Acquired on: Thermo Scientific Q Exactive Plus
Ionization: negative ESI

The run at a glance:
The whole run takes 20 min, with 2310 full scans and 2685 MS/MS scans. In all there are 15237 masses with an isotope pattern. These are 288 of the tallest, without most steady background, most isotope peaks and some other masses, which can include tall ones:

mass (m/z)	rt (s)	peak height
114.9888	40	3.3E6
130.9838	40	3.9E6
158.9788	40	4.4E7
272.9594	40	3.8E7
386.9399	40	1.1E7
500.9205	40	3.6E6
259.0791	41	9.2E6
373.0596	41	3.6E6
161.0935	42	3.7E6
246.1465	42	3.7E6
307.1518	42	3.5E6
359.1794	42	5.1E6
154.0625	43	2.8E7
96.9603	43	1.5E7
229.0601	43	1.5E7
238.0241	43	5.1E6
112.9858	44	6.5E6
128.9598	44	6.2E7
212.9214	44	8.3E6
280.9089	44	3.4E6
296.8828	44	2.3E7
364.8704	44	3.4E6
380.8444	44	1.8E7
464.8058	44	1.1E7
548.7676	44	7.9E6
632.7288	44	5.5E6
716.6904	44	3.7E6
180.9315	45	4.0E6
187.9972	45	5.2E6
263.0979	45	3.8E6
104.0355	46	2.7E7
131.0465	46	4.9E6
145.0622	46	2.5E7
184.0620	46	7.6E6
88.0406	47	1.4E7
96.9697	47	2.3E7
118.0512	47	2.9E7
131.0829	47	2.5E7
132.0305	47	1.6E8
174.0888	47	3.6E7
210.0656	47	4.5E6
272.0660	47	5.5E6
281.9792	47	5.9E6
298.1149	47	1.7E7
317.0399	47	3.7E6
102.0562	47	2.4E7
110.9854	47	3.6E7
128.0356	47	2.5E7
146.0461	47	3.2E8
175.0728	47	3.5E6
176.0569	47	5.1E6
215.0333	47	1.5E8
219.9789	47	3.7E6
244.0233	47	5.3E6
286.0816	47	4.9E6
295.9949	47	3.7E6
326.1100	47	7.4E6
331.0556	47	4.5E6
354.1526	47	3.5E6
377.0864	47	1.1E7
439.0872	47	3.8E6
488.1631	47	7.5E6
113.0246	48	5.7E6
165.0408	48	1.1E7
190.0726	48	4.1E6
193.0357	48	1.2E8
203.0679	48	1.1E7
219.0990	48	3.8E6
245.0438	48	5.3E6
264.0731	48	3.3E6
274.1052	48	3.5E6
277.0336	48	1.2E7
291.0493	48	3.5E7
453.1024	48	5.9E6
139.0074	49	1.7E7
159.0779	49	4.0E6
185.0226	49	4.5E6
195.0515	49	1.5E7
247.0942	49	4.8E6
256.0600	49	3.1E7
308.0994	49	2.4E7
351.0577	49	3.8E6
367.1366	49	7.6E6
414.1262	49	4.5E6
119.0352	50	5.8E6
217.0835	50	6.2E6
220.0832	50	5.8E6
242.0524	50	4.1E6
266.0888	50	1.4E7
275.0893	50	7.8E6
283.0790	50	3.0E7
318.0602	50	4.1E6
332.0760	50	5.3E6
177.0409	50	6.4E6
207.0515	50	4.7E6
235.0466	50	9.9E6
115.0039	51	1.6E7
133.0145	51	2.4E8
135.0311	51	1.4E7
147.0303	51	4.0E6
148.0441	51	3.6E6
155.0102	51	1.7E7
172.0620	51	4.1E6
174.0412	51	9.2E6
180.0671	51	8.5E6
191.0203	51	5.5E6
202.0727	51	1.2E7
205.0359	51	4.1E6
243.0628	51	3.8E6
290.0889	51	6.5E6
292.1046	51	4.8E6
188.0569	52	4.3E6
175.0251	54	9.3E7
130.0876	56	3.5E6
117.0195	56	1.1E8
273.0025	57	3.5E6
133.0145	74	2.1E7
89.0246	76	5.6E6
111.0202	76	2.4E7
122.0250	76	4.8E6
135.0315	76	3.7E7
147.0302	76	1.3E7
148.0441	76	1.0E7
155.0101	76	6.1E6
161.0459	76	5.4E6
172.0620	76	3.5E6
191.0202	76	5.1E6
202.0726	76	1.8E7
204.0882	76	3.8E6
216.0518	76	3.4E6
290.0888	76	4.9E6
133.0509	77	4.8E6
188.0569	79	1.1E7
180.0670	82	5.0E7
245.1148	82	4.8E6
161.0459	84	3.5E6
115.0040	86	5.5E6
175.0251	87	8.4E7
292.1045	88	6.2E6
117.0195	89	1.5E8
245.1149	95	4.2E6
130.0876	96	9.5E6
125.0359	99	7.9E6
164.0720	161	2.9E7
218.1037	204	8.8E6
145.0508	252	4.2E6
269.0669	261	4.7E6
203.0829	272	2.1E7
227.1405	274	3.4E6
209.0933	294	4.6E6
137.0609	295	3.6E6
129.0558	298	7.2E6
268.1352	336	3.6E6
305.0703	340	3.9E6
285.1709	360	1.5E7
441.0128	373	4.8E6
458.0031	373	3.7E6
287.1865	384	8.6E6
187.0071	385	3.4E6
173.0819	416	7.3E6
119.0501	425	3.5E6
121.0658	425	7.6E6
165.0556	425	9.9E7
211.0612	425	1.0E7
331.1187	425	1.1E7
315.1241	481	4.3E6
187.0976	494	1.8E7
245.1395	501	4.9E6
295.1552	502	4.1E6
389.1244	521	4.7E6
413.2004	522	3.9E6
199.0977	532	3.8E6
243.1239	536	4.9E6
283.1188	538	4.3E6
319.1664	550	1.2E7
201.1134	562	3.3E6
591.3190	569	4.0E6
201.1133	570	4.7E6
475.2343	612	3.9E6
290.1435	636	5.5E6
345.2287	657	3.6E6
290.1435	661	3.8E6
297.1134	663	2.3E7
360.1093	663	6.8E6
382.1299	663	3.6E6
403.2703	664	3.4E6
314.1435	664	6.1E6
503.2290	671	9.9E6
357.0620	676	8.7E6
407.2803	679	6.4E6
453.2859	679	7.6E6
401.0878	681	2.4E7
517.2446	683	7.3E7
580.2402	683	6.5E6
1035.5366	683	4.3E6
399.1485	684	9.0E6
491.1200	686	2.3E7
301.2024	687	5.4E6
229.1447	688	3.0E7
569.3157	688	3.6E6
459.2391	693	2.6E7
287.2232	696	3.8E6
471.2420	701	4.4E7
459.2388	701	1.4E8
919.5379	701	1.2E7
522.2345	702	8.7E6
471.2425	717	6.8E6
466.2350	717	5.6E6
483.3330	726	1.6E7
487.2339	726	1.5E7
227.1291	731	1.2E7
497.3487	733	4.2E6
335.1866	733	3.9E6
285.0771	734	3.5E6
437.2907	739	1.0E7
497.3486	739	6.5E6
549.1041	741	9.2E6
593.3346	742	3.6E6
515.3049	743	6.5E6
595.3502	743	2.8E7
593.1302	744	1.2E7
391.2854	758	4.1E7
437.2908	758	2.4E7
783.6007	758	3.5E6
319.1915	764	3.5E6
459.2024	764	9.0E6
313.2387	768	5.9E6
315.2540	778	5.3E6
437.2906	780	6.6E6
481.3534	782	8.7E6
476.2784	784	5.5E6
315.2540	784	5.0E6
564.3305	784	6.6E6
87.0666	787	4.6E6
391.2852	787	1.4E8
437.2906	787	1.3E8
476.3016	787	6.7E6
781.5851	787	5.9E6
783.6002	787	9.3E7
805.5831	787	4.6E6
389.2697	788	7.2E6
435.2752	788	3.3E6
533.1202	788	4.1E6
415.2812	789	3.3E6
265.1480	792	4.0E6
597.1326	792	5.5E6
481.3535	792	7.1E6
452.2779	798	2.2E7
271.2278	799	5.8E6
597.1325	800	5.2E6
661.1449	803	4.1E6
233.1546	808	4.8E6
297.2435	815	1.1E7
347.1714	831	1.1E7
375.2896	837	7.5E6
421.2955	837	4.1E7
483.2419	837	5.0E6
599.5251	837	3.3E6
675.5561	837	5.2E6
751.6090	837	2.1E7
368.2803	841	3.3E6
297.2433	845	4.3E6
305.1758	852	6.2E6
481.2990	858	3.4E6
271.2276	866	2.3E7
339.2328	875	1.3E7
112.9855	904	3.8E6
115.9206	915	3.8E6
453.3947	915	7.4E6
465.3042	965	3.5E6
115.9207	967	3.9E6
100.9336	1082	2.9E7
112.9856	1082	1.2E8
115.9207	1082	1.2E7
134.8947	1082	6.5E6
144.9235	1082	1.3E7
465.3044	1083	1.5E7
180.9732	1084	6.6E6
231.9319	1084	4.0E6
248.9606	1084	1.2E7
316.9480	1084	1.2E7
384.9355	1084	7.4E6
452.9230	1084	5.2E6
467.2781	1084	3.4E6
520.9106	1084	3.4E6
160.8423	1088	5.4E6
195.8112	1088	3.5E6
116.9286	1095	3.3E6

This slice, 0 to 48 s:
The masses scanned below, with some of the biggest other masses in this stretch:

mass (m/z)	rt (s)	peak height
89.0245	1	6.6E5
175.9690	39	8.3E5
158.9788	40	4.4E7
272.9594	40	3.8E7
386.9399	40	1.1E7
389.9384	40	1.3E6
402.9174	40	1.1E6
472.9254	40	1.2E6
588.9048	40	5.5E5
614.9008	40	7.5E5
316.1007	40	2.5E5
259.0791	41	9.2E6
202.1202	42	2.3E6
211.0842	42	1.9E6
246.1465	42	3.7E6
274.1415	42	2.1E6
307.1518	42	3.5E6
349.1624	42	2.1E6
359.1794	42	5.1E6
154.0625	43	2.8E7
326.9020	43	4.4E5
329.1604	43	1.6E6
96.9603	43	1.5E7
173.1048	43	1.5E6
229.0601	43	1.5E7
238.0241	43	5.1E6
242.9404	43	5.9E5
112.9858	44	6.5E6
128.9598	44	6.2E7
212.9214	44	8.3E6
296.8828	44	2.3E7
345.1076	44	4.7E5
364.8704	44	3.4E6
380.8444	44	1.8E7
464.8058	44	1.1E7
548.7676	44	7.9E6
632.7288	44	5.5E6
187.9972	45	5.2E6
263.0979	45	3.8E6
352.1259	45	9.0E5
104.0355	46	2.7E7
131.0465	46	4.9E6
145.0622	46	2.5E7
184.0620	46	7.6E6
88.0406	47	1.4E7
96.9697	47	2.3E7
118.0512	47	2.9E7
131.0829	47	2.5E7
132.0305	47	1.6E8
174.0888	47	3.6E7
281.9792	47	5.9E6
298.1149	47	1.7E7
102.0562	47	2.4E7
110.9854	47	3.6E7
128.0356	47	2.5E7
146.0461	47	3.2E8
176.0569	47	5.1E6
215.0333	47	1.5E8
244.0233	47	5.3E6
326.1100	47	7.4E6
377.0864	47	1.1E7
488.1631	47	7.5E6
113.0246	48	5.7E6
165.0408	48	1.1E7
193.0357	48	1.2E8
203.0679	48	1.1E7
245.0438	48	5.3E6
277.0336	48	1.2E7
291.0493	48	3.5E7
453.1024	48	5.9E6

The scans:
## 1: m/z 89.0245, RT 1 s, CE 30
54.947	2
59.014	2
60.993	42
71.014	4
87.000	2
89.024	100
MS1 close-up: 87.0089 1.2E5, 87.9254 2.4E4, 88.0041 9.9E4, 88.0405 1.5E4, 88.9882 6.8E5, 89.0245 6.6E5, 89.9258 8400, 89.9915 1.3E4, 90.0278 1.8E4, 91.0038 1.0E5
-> Ion C3H5O3-, likely [M-H]- of C3H6O3; structure open. Confidence 0.97.
Peak assignments:
  59.014 C2H3O2-
  60.993 CHO3-
  71.014 C3H3O2-
  89.024 C3H5O3- (precursor)
Chance of each structure for C3H6O3 [M-H]-:
  0.18 Lactic acid, CC(O)C(=O)O
  0.14 Dihydroxyacetone, O=C(CO)CO
  0.09 oxetane-2,2-diol, OC1(O)CCO1
  0.07 3-hydroxypropionic acid, O=C(O)CCO
  0.06 prop-2-ene-1,1,1-triol, C=CC(O)(O)O
  0.46 none of these

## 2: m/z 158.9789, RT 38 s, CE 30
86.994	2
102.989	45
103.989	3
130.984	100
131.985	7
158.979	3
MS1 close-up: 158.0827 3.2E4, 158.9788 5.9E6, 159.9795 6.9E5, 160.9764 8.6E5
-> Likely magnesium adduct ion: MgC3H3O6-. Confidence 0.86.

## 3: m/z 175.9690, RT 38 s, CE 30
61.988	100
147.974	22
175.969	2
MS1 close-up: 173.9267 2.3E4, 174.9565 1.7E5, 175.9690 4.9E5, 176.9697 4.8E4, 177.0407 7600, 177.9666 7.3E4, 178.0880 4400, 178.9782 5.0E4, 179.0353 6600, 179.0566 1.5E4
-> Likely inorganic or metal-containing ion. Confidence 0.80.

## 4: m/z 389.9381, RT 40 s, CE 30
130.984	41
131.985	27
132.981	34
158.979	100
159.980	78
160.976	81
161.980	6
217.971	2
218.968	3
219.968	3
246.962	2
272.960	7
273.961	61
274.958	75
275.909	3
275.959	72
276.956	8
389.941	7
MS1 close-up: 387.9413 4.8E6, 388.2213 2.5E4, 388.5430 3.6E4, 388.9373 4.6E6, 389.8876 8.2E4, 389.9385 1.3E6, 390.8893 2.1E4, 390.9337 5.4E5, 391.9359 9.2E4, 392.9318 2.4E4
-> Likely inorganic or metal-containing ion. Confidence 0.80.

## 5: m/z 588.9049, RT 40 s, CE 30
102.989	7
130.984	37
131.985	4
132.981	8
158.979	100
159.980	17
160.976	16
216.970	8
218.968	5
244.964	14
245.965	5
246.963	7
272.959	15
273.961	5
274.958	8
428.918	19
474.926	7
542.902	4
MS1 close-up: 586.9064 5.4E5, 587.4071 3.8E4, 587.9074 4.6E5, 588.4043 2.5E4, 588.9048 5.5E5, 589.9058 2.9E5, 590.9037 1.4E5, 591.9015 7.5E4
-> Likely inorganic or metal-containing ion. Confidence 0.80.

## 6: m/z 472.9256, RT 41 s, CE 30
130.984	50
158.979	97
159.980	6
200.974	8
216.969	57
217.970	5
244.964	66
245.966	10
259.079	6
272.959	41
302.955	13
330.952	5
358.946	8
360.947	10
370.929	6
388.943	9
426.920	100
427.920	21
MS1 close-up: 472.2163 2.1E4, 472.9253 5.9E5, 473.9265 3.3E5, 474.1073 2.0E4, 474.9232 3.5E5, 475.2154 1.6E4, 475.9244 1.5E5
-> Likely inorganic or metal-containing ion. Confidence 0.80.

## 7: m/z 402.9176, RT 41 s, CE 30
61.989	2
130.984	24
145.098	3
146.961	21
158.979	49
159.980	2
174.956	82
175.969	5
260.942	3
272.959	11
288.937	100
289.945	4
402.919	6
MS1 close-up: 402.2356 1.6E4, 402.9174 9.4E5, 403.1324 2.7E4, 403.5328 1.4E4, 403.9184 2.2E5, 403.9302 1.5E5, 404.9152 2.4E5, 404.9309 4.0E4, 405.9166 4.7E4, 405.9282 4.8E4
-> Likely inorganic or metal-containing ion. Confidence 0.80.

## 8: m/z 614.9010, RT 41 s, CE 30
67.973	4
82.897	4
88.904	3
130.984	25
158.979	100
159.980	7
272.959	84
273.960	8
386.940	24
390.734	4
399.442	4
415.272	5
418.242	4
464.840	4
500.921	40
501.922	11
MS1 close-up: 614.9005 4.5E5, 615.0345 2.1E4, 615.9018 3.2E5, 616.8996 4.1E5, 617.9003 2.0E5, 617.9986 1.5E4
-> Likely inorganic or metal-containing ion. Confidence 0.80.

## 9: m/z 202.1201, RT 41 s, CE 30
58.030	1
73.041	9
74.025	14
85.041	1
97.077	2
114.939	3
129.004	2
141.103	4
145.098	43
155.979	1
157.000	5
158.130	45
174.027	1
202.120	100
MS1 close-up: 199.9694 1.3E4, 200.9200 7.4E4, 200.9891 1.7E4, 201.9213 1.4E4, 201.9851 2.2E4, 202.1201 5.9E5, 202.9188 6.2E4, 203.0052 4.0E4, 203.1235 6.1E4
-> Composition C8H16N3O3-; not identified further. Confidence 1.00.
Peak assignments:
  73.041 C2H5N2O-
  74.025 C2H4NO2-
  141.103 C7H13N2O-
  145.098 C6H13N2O2-
  158.130 C7H16N3O-
  202.120 C8H16N3O3- (precursor)

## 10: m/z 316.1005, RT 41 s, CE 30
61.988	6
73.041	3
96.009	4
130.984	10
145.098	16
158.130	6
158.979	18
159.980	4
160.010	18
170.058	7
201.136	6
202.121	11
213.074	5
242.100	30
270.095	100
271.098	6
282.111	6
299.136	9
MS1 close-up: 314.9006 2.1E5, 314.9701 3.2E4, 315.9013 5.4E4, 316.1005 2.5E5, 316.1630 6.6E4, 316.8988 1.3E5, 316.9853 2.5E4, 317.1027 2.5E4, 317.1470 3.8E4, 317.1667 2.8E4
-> Neutral losses: CH2O2 to 270.095, C2H2O3 to 242.100.

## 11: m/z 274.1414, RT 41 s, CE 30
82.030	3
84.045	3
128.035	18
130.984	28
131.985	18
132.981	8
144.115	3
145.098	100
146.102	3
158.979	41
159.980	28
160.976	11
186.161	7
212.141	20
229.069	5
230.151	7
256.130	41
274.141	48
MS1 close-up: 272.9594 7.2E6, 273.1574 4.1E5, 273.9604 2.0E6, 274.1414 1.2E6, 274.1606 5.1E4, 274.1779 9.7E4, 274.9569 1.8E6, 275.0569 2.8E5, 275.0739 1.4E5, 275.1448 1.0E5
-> Tentatively H-Glu-Lys-OH, NCCCCC(NC(=O)C(N)CCC(=O)O)C(=O)O or a related isomer (C11H21N3O5, [M-H]-). Confidence 0.51. The spectrum may be mixed.
Peak assignments:
  128.035 C5H6NO3-
  145.098 C6H13N2O2-
  186.161 C9H20N3O-
  212.141 C10H18N3O2-
  230.151 C10H20N3O3-
  256.130 C11H18N3O4-
  274.141 C11H20N3O5- (precursor)
Chance of each structure for C11H21N3O5 [M-H]-:
  0.35 H-Glu-Lys-OH, NCCCCC(NC(=O)C(N)CCC(=O)O)C(=O)O
  0.03 gamma-Glutamyllysine, NCCCCC(NC(=O)CCC(N)C(=O)O)C(=O)O
  0.62 none of these

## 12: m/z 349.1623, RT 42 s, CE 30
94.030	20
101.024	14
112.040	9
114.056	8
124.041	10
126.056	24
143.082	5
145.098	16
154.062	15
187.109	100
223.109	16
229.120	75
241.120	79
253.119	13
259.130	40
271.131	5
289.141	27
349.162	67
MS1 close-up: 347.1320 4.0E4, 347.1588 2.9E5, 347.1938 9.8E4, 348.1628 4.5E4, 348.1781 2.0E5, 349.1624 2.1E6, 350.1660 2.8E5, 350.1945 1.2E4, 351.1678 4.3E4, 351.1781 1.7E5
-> Ion formula probably C14H25N2O8-. Confidence 0.60.
Peak assignments:
  94.030 C5H4NO-
  101.024 C4H5O3-
  112.040 C5H6NO2-
  114.056 C5H8NO2-
  124.041 C6H6NO2-
  126.056 C6H8NO2-
  143.082 C6H11N2O2-
  145.098 C6H13N2O2-
  187.109 C8H15N2O3-
  223.109 C11H15N2O3-
  229.120 C10H17N2O4-
  241.120 C11H17N2O4-
  253.119 C12H17N2O4-
  259.130 C11H19N2O5-
  271.131 C12H19N2O5-
  289.141 C12H21N2O6-
  349.162 C14H25N2O8- (precursor)

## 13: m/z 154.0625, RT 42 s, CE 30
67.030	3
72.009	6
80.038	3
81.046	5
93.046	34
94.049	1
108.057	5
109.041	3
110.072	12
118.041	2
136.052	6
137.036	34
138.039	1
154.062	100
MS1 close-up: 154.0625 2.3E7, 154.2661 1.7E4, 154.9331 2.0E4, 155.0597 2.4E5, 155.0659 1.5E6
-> [M-H]- of histidine (C6H9N3O2); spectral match. NC(Cc1c[nH]cn1)C(=O)O A positional isomer or stereoisomer could give the same spectrum.
Peak assignments:
  67.030 C3H3N2-
  72.009 C2H2NO2-
  81.046 C4H5N2-
  93.046 C5H5N2-
  108.057 C5H6N3-
  109.041 C5H5N2O-
  110.072 C5H8N3-
  118.041 C6H4N3-
  136.052 C6H6N3O-
  137.036 C6H5N2O2-
  154.062 C6H8N3O2- (precursor)

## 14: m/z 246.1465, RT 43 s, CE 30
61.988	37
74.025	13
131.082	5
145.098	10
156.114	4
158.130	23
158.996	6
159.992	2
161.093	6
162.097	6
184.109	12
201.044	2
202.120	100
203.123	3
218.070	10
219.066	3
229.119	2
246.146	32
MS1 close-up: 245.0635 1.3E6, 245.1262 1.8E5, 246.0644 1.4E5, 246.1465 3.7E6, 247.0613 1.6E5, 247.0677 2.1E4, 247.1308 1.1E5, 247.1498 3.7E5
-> Composition C10H20N3O4-; not identified further. Confidence 1.00. Likely class: Carboxylic acids and derivatives.
Peak assignments:
  74.025 C2H4NO2-
  131.082 C5H11N2O2-
  145.098 C6H13N2O2-
  156.114 C7H14N3O-
  158.130 C7H16N3O-
  161.093 C6H13N2O3-
  184.109 C8H14N3O2-
  202.120 C8H16N3O3-
  246.146 C10H20N3O4- (precursor)

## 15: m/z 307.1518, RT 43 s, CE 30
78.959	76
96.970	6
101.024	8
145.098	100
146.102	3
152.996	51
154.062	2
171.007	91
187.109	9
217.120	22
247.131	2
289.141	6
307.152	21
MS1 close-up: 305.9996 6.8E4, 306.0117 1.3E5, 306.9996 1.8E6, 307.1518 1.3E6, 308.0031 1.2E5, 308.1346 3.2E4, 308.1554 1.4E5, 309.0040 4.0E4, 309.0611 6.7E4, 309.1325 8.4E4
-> Tentatively fructosyl-lysine, NC(CCCCNCC(=O)C(O)C(O)C(O)CO)C(=O)O or a related isomer (C12H24N2O7, [M-H]-). The spectrum may be mixed.

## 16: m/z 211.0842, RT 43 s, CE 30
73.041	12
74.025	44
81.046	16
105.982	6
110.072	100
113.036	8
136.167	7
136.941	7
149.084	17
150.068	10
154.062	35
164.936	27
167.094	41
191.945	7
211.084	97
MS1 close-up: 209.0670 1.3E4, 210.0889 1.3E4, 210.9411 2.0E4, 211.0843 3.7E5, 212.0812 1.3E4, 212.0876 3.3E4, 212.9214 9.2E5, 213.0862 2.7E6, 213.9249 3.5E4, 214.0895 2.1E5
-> [M-H]- of C8H12N4O3; probably Gly-his, NCC(=O)NC(Cc1cnc[nH]1)C(=O)O or a near isomer. Confidence 0.75.
Peak assignments:
  73.041 C2H5N2O-
  74.025 C2H4NO2-
  81.046 C4H5N2-
  110.072 C5H8N3-
  113.036 C4H5N2O2-
  149.084 C7H9N4-
  150.068 C7H8N3O-
  154.062 C6H8N3O2-
  167.094 C7H11N4O-
  211.084 C8H11N4O3- (precursor)

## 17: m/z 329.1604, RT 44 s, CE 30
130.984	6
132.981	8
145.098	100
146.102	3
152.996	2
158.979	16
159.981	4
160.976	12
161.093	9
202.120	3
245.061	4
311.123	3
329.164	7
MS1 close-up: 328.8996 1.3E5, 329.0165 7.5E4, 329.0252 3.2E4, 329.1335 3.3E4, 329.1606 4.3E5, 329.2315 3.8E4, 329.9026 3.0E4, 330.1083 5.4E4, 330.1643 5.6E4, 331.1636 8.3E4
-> Unassigned.

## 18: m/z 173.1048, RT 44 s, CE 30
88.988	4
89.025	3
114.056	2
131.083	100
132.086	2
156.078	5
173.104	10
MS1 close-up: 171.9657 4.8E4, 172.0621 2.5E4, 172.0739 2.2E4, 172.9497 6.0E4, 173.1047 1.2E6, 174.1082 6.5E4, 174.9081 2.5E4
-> Composition C6H13N4O2-; not identified further. Confidence 1.00.
Peak assignments:
  131.083 C5H11N2O2-
  156.078 C6H10N3O2-
  173.104 C6H13N4O2- (precursor)

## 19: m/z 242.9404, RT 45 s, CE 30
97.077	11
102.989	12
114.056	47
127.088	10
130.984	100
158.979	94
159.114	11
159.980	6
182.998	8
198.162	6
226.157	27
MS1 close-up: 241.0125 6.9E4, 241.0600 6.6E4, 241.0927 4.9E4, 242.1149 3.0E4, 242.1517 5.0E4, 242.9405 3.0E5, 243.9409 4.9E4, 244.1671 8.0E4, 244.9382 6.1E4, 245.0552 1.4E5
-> Likely inorganic or metal-containing ion. Confidence 0.80.

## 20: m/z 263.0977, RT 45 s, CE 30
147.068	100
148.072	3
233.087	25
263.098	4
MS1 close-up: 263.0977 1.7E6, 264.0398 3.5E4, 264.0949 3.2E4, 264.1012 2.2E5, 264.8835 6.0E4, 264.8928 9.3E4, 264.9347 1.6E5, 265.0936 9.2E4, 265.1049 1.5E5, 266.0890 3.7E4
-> Ion C12H15N4OS-, likely [M-H]- of C12H16N4OS; structure open. Confidence 0.97.
Peak assignments:
  147.068 C7H7N4-
  233.087 C11H13N4S-
  263.098 C12H15N4OS- (precursor)

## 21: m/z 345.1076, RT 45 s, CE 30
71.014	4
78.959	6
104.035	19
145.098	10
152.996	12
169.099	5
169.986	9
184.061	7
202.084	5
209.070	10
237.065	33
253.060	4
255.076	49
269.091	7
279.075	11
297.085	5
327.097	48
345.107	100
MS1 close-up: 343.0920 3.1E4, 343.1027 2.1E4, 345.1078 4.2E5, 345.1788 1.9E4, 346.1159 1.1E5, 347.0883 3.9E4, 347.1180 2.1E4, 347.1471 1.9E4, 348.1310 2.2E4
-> Neutral losses: H2O to 327.097. Ranked ion formulas (unconfirmed): C11H22ClN2O8-, score 0.14.

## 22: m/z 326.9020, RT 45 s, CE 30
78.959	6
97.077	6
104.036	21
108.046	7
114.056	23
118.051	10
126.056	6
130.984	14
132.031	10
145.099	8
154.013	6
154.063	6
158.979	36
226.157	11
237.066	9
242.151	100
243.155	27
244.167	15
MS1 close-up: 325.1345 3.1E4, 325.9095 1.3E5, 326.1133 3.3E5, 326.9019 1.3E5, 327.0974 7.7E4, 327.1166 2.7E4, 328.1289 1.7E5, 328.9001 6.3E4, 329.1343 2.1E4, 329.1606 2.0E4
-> Likely inorganic or metal-containing ion. This scan alone may not settle the call. Confidence 0.78.

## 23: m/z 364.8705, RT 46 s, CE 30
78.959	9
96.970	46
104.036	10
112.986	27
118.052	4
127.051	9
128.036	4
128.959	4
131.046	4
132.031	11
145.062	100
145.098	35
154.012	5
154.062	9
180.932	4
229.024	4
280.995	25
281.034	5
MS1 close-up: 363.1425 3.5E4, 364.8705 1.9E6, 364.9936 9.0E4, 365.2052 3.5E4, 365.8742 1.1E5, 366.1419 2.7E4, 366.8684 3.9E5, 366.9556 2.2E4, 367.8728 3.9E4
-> Likely inorganic or metal-containing ion. This scan alone may not settle the call. Confidence 0.78.

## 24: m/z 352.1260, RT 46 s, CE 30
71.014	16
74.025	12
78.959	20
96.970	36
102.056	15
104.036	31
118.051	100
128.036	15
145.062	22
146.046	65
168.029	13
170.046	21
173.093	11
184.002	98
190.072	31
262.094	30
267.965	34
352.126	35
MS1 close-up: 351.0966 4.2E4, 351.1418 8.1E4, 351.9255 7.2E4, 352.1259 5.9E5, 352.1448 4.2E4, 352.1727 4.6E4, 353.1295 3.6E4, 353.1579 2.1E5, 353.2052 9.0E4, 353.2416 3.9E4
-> Neutral losses: C6H10O5 to 190.072.

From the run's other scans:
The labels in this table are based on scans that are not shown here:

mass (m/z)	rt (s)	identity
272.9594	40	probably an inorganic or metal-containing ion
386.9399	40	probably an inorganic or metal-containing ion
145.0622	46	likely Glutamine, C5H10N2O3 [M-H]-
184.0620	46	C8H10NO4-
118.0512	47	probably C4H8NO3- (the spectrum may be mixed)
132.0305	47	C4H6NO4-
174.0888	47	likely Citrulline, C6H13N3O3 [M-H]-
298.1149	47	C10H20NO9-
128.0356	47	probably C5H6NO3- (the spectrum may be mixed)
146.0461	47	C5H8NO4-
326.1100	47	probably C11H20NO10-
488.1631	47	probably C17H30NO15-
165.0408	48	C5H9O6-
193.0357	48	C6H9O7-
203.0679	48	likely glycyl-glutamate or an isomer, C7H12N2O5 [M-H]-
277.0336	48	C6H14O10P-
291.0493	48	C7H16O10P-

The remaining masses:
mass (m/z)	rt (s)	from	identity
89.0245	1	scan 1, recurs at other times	probably C3H6O3 [M-H]- (perhaps background, or a peak's tail)
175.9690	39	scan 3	probably an inorganic or metal-containing ion
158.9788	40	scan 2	probably a magnesium adduct ion
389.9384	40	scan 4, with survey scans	probably an isotope peak of 386.9399
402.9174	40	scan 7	probably an inorganic or metal-containing ion
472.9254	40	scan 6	probably an inorganic or metal-containing ion
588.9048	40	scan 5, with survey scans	probably an isotope peak of 586.9062
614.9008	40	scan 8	probably an inorganic or metal-containing ion
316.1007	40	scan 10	no label
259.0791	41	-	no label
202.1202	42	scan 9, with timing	C8H16N3O3-, probably an in-source fragment of the molecule that gives 246.1465 (C10H20N3O4-)
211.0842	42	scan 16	likely Gly-his or an isomer, C8H12N4O3 [M-H]-
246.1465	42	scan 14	C10H20N3O4-
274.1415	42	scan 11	tentatively H-Glu-Lys-OH or an isomer, C11H21N3O5 [M-H]- (the spectrum may be mixed)
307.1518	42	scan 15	tentatively fructosyl-lysine or an isomer, C12H24N2O7 [M-H]- (the spectrum may be mixed)
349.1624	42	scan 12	tentatively C14H25N2O8-
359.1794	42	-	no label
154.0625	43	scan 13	putatively histidine, C6H9N3O2 [M-H]-
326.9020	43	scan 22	probably an inorganic or metal-containing ion
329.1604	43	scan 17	no label
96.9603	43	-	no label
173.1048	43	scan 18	C6H13N4O2-
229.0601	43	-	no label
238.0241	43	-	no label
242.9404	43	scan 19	probably an inorganic or metal-containing ion
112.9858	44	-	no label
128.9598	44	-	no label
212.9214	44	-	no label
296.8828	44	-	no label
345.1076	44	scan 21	no label
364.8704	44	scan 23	probably an inorganic or metal-containing ion
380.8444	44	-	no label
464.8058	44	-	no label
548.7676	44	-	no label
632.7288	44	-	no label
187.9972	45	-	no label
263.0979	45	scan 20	probably C12H16N4OS [M-H]-
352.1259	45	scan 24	no label
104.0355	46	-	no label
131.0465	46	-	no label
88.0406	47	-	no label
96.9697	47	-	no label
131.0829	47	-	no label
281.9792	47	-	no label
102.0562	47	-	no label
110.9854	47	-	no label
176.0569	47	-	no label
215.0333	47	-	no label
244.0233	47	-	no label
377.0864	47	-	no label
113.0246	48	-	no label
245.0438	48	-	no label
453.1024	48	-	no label